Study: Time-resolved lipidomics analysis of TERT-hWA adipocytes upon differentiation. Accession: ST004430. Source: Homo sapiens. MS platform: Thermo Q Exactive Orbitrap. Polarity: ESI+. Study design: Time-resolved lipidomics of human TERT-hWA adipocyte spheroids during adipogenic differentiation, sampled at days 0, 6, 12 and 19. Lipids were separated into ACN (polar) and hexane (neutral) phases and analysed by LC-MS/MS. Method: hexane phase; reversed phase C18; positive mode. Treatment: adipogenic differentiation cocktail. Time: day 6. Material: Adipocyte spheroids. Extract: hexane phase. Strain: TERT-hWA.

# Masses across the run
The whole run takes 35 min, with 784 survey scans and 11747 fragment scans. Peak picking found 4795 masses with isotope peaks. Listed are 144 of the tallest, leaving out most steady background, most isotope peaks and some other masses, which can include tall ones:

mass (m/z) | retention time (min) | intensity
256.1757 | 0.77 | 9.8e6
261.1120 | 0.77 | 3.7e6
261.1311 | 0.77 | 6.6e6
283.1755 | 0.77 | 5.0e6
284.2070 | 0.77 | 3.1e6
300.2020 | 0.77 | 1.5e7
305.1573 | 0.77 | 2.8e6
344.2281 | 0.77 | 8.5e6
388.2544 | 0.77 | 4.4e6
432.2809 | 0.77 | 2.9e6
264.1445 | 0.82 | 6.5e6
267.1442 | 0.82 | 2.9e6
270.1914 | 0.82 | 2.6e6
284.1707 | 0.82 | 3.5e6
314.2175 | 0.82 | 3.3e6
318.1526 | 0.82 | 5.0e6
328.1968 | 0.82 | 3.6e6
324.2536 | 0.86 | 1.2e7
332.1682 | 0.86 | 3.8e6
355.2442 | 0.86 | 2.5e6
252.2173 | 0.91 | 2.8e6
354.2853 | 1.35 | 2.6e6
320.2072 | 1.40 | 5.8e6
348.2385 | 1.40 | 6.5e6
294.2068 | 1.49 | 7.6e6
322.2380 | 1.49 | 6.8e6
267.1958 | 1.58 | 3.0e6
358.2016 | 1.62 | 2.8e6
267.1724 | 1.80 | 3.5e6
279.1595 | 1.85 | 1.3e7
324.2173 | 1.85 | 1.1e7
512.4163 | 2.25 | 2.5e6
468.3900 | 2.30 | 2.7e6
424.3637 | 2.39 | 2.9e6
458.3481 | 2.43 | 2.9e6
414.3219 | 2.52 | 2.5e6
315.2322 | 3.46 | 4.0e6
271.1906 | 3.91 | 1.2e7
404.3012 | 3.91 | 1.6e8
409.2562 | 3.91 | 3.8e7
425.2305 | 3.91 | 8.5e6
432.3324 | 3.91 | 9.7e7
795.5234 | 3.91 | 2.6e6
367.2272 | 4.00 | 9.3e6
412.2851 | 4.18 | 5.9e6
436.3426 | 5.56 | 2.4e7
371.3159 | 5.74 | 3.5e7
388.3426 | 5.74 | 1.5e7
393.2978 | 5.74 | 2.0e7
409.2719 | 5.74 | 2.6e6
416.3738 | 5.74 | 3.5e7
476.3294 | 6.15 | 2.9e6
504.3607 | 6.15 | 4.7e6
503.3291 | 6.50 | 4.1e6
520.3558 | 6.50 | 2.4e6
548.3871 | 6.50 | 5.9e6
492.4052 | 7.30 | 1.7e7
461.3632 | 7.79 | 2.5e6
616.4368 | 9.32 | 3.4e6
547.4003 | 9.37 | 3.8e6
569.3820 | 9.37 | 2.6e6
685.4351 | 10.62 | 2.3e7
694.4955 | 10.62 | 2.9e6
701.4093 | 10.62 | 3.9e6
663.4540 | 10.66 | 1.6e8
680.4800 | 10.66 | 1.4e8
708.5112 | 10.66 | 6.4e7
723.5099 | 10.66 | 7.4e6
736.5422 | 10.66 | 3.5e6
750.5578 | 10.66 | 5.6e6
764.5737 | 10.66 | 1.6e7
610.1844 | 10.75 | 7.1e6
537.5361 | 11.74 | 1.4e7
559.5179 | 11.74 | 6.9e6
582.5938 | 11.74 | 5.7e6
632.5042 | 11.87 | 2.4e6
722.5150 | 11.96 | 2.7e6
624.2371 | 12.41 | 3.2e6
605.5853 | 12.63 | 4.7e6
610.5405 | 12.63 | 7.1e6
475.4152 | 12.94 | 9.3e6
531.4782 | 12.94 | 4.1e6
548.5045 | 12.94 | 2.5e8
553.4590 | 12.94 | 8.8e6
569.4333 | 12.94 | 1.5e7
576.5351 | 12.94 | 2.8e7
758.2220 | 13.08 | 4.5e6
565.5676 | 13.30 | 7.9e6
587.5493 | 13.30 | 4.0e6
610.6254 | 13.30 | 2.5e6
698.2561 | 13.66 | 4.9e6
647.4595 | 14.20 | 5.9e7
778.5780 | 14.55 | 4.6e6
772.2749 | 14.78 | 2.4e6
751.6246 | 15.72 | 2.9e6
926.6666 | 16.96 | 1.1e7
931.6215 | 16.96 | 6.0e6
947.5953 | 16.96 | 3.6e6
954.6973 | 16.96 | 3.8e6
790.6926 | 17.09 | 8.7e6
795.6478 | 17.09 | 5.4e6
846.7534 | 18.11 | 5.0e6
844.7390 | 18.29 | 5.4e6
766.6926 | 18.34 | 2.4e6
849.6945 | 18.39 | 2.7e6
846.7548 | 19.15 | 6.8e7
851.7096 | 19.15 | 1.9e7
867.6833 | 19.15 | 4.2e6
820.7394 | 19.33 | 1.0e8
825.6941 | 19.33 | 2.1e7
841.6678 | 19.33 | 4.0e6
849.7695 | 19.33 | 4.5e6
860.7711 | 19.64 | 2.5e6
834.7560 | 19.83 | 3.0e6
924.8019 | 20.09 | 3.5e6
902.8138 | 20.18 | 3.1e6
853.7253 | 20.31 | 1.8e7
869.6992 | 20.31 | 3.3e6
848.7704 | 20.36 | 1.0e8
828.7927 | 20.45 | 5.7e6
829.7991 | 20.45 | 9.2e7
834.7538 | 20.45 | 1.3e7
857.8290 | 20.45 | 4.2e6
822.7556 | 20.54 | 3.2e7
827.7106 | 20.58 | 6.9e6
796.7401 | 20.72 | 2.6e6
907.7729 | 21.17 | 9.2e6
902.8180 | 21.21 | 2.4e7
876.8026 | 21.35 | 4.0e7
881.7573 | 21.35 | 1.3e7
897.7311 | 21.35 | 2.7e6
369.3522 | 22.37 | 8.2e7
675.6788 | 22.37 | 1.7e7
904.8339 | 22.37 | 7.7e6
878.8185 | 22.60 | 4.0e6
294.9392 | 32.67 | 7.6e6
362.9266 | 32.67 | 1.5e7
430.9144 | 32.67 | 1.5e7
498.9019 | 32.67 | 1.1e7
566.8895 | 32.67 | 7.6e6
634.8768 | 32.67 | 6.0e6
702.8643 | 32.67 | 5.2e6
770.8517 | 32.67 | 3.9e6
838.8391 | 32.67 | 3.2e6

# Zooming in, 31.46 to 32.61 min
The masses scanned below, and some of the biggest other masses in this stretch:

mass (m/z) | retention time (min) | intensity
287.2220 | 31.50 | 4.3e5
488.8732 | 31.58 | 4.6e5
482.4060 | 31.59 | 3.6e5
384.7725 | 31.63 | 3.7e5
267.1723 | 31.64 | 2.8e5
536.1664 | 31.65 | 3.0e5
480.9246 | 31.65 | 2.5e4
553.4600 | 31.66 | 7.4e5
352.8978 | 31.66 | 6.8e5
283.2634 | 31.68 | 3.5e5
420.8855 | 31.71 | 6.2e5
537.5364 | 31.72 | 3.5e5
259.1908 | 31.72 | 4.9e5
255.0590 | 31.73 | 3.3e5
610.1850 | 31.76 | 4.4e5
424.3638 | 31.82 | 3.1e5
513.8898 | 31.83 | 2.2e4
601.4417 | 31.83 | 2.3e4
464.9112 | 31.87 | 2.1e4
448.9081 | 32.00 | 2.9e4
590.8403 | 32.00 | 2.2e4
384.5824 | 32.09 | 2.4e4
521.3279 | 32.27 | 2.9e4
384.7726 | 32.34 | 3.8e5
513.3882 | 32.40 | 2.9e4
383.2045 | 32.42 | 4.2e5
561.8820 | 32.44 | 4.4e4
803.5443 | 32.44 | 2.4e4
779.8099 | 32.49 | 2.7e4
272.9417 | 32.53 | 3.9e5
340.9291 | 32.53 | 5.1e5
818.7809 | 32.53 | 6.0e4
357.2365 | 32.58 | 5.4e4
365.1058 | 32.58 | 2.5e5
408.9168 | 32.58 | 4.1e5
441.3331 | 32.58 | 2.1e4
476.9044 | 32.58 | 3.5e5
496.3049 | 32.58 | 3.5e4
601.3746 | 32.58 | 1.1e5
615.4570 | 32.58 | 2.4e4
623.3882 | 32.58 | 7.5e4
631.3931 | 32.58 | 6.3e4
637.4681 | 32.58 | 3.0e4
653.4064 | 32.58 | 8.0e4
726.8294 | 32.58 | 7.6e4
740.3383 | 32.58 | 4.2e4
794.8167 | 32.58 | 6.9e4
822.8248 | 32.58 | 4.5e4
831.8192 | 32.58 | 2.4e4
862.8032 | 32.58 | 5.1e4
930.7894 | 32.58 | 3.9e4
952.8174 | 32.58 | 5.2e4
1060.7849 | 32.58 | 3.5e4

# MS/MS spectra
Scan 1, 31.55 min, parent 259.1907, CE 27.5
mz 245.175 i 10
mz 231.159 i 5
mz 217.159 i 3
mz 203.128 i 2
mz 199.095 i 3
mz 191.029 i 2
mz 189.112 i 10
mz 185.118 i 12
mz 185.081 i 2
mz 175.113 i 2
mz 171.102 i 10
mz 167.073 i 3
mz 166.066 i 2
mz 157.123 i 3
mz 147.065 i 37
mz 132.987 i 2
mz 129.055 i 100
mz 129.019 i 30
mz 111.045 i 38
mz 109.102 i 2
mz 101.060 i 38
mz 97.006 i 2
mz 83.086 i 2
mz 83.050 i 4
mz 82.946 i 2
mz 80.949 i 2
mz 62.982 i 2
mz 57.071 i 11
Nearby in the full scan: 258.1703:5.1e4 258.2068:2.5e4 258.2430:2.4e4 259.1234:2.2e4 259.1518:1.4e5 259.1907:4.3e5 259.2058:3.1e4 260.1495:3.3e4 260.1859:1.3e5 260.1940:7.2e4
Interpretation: Fragments: 185.118 C10H17O3+, 147.065 C6H11O4+, 129.055 C6H9O3+, 111.045 C6H7O2+, 101.060 C5H9O2+, 57.071 C4H9+. Ion C14H27O4+, likely [M+H]+ of C14H26O4; structure open. Confidence 1.00.

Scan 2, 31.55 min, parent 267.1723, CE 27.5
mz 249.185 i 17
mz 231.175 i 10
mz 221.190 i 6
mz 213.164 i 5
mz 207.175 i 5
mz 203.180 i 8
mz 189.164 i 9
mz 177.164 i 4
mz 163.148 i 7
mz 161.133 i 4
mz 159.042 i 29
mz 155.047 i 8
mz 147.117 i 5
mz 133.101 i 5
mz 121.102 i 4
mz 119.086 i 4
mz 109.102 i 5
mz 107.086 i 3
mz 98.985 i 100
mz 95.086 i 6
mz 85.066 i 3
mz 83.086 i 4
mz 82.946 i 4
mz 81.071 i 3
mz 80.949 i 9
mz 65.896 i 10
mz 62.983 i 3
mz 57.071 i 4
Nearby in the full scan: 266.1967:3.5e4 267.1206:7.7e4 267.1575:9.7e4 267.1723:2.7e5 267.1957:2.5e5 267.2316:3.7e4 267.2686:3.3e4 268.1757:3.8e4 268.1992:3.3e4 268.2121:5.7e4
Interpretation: Ion C12H28O4P+, likely [M+H]+ of C12H27O4P; structure open. This scan alone may not settle the call. Confidence 0.83. The spectrum may be mixed.
Chance of each structure for C12H27O4P [M+H]+: Tributyl phosphate, CCCCOP(=O)(OCCCC)OCCCC 32%; Triisobutyl phosphate, CC(C)COP(=O)(OCC(C)C)OCC(C)C 10%; none of these 58%

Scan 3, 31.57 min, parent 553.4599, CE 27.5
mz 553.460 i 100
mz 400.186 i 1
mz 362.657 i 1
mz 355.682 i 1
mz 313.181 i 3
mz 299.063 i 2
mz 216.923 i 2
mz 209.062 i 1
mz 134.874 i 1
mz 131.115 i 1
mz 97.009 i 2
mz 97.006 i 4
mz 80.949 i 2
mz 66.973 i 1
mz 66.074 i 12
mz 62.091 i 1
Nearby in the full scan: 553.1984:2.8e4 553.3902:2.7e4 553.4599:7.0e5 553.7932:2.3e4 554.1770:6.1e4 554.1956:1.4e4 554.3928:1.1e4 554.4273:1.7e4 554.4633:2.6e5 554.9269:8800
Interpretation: The ion is C35H62NaO3+. Another ion of the same compound would help confirm this.

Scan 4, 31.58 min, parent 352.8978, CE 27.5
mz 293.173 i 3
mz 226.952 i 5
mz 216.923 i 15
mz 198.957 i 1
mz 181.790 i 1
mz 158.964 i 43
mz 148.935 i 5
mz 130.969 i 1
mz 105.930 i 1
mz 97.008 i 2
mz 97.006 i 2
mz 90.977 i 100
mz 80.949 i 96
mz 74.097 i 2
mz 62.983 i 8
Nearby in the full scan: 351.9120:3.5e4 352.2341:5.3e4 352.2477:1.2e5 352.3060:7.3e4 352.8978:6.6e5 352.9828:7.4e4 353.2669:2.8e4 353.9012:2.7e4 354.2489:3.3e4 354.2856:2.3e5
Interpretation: Likely inorganic or metal-containing ion. Confidence 0.80.

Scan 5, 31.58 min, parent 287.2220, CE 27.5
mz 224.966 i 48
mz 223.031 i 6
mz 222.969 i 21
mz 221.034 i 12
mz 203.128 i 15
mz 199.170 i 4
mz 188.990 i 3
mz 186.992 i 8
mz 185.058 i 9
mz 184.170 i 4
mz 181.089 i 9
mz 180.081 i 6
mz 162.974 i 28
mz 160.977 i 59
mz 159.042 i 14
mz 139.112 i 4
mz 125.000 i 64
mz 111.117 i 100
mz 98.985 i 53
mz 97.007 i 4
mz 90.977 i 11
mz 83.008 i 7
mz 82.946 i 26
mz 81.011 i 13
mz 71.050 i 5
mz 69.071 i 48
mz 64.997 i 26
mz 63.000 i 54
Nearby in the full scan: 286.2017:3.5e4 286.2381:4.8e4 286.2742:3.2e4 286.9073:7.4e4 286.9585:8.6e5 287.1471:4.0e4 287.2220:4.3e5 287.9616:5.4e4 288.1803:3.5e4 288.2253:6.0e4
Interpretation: Ion C16H31O4+, likely [M+H]+ of C16H30O4; structure open. Some main peaks are unassigned, so the spectrum may be mixed. The spectrum may be mixed.

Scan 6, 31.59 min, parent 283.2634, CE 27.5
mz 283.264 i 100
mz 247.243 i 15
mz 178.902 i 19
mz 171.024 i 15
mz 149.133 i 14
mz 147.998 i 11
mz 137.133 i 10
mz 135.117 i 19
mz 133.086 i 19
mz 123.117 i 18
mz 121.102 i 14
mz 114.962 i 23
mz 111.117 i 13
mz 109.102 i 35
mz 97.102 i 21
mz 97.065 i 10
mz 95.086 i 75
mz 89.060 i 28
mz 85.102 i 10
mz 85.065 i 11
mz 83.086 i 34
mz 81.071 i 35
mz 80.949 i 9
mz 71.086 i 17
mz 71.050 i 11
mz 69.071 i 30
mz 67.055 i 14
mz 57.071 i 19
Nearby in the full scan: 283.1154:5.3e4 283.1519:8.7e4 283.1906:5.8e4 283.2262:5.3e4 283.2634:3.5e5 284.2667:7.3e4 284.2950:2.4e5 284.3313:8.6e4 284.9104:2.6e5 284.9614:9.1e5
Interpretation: Ion C18H35O2+, likely [M+H]+ of C18H34O2; structure open. Confidence 0.79.

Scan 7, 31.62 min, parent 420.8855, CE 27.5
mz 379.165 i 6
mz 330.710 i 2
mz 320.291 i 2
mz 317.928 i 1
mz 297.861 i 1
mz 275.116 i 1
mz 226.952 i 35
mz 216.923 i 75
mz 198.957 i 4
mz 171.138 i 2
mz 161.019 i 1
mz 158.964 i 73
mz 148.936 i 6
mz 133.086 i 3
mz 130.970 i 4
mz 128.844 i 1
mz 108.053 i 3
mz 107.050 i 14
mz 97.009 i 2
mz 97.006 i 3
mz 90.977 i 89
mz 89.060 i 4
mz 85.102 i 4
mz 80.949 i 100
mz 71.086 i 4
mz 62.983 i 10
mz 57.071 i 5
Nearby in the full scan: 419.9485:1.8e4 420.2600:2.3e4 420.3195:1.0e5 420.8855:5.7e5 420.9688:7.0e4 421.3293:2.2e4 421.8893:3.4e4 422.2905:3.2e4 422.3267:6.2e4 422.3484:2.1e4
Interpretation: Likely inorganic or metal-containing ion. Confidence 0.80.

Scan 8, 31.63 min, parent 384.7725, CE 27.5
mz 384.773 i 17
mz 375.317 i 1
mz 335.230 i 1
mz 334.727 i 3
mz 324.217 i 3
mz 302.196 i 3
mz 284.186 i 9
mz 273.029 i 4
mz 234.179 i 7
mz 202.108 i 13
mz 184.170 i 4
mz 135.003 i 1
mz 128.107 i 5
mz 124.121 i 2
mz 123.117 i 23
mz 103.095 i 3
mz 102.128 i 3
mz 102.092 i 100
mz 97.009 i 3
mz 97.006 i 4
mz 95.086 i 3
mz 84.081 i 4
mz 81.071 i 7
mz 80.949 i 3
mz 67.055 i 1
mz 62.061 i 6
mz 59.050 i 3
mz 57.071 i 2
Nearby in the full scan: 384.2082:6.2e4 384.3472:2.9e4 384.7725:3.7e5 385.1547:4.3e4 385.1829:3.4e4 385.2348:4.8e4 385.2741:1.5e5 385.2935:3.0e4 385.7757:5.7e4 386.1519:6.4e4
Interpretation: Low-mass fragments fit 128.107 C7H14NO+, 123.117 C9H15+, 102.092 C5H12NO+, 81.071 C6H9+.

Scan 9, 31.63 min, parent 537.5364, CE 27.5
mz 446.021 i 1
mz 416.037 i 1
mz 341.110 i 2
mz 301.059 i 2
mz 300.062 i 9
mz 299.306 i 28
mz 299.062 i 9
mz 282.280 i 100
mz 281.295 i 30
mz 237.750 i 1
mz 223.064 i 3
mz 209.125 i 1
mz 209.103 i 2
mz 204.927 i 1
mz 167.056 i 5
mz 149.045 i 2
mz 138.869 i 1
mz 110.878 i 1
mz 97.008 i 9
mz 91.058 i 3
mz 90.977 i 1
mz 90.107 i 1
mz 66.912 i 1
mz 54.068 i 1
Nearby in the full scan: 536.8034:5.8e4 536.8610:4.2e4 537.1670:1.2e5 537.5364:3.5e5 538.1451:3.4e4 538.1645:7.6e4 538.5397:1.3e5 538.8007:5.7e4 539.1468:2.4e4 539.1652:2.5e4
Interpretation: Ion formula probably C34H69N2O2+. This spectrum alone may not be enough to confirm it. Confidence 0.83.
Chance of each structure for C34H68N2O2 [M+H]+: N-[2-(hexadecanoylamino)ethyl]hexadecanamide, CCCCCCCCCCCCCCCC(=O)NCCNC(=O)CCCCCCCCCCCCCCC 48%; none of these 52%

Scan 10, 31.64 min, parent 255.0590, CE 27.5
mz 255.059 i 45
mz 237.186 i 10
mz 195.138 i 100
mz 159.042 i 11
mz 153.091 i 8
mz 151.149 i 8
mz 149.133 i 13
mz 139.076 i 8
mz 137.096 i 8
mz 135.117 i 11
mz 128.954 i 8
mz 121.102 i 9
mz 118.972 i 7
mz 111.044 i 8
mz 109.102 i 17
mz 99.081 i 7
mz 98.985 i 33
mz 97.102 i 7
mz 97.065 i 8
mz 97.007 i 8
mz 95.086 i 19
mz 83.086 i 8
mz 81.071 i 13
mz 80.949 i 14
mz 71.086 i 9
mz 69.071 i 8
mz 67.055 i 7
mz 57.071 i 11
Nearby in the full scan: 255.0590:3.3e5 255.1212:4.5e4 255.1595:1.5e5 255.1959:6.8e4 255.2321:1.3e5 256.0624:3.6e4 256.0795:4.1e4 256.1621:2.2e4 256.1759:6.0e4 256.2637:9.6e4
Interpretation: No confident match or formula. The spectrum may be mixed.

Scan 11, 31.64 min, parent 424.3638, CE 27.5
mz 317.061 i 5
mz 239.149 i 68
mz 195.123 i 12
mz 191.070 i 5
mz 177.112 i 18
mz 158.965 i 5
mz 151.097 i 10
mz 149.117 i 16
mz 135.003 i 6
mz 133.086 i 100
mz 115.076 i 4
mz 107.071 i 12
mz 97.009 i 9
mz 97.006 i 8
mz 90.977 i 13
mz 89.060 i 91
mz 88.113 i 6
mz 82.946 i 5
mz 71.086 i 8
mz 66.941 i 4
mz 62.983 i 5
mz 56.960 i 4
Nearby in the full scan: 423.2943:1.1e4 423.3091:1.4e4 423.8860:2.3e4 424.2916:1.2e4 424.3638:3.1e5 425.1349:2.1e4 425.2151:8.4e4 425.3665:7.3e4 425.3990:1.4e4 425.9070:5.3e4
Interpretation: Assigned product ions: 239.149 C10H23O6+, 195.123 C8H19O5+, 149.117 C7H17O3+. Likely Laureth-5, CCCCCCCCCCCCOCCOCCOCCOCCOCCO or a close isomer (C22H46O6, [M+NH4]+). Confidence 0.75.
Chance of each structure for C22H46O6 [M+NH4]+: Laureth-5, CCCCCCCCCCCCOCCOCCOCCOCCOCCO 47%; CCCCCCCCCCC(C)OCCOCCOCCOCCOCCO 17%; CCCCCCCCCC(CC)OCCOCCOCCOCCOCCO 9%; CCCCCCCC(CCCC)OCCOCCOCCOCCOCCO 4%; none of these 23%

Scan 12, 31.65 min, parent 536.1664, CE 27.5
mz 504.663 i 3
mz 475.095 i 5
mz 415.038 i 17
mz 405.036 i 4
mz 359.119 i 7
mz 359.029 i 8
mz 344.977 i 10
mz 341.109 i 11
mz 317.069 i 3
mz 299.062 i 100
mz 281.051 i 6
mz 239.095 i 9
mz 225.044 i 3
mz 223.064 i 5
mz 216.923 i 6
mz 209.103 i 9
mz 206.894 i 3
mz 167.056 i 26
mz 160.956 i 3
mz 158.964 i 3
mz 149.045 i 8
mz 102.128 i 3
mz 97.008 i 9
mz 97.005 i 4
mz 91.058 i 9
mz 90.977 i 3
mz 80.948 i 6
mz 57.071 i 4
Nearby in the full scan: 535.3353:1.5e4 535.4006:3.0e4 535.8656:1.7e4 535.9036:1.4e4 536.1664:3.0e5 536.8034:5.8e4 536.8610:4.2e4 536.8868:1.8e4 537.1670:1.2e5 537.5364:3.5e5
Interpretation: Likely siloxane background ion. Confidence 0.95.

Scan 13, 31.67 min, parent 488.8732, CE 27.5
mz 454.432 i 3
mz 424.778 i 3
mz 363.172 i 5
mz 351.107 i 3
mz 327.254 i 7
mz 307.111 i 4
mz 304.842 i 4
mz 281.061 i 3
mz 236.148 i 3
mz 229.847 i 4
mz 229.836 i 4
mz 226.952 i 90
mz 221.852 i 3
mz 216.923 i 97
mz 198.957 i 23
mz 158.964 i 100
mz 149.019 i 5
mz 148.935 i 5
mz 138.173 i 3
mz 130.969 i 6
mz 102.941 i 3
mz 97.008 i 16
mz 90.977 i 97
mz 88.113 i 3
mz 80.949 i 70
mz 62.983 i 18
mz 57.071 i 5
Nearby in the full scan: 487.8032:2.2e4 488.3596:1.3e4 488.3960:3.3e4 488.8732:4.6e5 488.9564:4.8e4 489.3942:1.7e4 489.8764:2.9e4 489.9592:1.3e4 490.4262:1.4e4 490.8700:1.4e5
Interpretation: Likely inorganic or metal-containing ion. Confidence 0.80.

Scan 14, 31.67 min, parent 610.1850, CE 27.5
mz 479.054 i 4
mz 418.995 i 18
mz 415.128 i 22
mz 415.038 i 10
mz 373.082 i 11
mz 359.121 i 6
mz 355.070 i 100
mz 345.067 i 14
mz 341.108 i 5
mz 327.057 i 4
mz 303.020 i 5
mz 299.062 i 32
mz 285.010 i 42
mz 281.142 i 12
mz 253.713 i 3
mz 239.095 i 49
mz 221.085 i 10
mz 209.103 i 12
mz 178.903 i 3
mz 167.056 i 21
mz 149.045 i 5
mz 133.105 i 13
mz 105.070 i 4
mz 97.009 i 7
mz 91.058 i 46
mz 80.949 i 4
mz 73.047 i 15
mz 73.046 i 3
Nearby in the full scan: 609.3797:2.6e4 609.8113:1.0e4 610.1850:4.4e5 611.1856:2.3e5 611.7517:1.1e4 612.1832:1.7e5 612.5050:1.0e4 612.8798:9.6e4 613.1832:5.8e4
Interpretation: Likely siloxane background ion. Confidence 0.95.

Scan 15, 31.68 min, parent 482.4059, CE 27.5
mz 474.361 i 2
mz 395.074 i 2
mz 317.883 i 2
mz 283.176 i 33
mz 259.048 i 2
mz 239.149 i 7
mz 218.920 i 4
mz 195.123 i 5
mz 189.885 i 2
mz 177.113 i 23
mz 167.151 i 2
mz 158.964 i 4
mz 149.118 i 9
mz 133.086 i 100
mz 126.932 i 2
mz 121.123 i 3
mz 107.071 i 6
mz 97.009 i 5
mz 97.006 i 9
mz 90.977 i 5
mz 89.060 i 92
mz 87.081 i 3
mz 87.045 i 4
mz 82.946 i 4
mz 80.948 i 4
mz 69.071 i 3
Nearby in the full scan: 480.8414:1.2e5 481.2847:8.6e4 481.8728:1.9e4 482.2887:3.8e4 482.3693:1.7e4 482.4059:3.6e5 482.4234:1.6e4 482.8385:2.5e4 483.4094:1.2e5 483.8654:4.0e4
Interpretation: Ion C25H56NO7+, likely [M+NH4]+ of C25H52O7; structure open. Confidence 0.90.
Chance of each structure for C25H52O7 [M+NH4]+: CCCCCCCCCCCCCOCCOCCOCCOCCOCCOCCO 27%; CCCCCCCCCCCC(C)OCCOCCOCCOCCOCCOCCO (in silico) 8%; none of these 65%

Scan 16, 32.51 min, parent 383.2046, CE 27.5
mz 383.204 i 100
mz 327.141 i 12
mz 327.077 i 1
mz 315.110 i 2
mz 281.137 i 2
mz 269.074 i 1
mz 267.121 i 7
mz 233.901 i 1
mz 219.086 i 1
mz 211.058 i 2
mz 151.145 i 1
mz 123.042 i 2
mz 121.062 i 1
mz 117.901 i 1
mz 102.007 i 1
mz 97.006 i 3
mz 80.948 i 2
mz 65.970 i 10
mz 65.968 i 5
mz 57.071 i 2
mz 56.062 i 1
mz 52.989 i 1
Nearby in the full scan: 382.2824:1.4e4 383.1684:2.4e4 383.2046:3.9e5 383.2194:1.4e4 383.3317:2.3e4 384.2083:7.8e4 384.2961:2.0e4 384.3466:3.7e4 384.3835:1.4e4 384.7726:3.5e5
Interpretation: Fragment formulas: 281.137 C13H22NaO5+, 267.121 C12H20NaO5+, 123.042 C5H8NaO2+, 121.062 C6H10NaO+, 57.071 C4H9+. The ion is C18H32NaO7+.

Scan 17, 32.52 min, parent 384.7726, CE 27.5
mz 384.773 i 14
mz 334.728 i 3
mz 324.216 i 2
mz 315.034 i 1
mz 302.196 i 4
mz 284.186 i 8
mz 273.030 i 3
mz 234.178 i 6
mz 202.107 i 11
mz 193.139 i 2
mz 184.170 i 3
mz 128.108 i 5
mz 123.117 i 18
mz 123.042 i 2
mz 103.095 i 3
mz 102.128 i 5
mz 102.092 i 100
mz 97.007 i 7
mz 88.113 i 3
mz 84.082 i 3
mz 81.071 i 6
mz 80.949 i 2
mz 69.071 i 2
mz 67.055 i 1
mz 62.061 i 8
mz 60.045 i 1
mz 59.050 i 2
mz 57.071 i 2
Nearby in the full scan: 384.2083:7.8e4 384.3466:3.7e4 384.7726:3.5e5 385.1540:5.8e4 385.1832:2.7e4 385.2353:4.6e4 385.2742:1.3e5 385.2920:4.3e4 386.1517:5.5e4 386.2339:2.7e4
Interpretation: Low-mass fragments fit 128.108 C7H14NO+, 123.117 C9H15+, 102.092 C5H12NO+, 81.071 C6H9+.

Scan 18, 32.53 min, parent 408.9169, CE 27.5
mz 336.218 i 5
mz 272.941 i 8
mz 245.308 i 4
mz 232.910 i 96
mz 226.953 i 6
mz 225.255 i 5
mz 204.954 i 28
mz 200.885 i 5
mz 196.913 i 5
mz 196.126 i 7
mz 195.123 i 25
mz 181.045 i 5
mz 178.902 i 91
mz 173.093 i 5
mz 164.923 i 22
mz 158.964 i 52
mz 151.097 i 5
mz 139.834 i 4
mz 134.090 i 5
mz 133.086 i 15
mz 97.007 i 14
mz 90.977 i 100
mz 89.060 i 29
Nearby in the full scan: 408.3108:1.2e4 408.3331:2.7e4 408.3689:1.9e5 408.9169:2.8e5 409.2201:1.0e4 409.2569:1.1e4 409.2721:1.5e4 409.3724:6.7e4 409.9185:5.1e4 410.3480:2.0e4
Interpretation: Likely inorganic or metal-containing ion. Confidence 0.80.

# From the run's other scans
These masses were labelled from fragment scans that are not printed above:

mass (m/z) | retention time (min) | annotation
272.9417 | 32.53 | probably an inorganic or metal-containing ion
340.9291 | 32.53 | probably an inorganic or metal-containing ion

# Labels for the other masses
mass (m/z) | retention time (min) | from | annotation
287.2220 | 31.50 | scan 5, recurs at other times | probably C16H30O4 [M+H]+ (the spectrum may be mixed) (perhaps background, or a peak's tail)
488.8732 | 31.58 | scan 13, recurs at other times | probably an inorganic or metal-containing ion (perhaps background, or a peak's tail)
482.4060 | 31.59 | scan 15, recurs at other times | probably C25H52O7 [M+NH4]+ (perhaps background, or a peak's tail)
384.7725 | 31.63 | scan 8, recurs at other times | unknown (perhaps background, or a peak's tail)
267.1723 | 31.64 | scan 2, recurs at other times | probably C12H27O4P [M+H]+ (the spectrum may be mixed) (perhaps background, or a peak's tail)
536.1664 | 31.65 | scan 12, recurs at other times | probably a siloxane background ion (perhaps background, or a peak's tail)
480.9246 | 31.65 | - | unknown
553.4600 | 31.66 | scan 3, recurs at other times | probably C35H62NaO3+ (perhaps background, or a peak's tail)
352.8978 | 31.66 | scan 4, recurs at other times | probably an inorganic or metal-containing ion (perhaps background, or a peak's tail)
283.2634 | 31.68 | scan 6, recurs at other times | probably C18H34O2 [M+H]+ (perhaps background, or a peak's tail)
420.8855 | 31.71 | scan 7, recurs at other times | probably an inorganic or metal-containing ion (perhaps background, or a peak's tail)
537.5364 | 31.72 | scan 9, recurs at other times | tentatively C34H69N2O2+ (perhaps background, or a peak's tail)
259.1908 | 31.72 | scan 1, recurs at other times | probably C14H26O4 [M+H]+ (perhaps background, or a peak's tail)
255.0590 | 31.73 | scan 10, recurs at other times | unknown (perhaps background, or a peak's tail)
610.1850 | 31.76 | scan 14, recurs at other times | probably a siloxane background ion (perhaps background, or a peak's tail)
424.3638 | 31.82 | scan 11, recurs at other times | likely Laureth-5 or an isomer, C22H46O6 [M+NH4]+, usually a lab contaminant (perhaps background, or a peak's tail)
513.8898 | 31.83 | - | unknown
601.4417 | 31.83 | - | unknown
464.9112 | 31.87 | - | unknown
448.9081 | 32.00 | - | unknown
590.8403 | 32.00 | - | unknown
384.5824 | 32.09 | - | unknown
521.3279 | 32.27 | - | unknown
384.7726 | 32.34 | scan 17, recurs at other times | unknown (perhaps background, or a peak's tail)
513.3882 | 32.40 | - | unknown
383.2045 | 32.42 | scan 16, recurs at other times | probably C18H32NaO7+ (perhaps background, or a peak's tail)
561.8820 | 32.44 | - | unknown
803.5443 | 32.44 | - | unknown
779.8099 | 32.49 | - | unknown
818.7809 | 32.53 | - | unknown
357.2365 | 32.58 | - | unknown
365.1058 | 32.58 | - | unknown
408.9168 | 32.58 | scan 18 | probably an inorganic or metal-containing ion
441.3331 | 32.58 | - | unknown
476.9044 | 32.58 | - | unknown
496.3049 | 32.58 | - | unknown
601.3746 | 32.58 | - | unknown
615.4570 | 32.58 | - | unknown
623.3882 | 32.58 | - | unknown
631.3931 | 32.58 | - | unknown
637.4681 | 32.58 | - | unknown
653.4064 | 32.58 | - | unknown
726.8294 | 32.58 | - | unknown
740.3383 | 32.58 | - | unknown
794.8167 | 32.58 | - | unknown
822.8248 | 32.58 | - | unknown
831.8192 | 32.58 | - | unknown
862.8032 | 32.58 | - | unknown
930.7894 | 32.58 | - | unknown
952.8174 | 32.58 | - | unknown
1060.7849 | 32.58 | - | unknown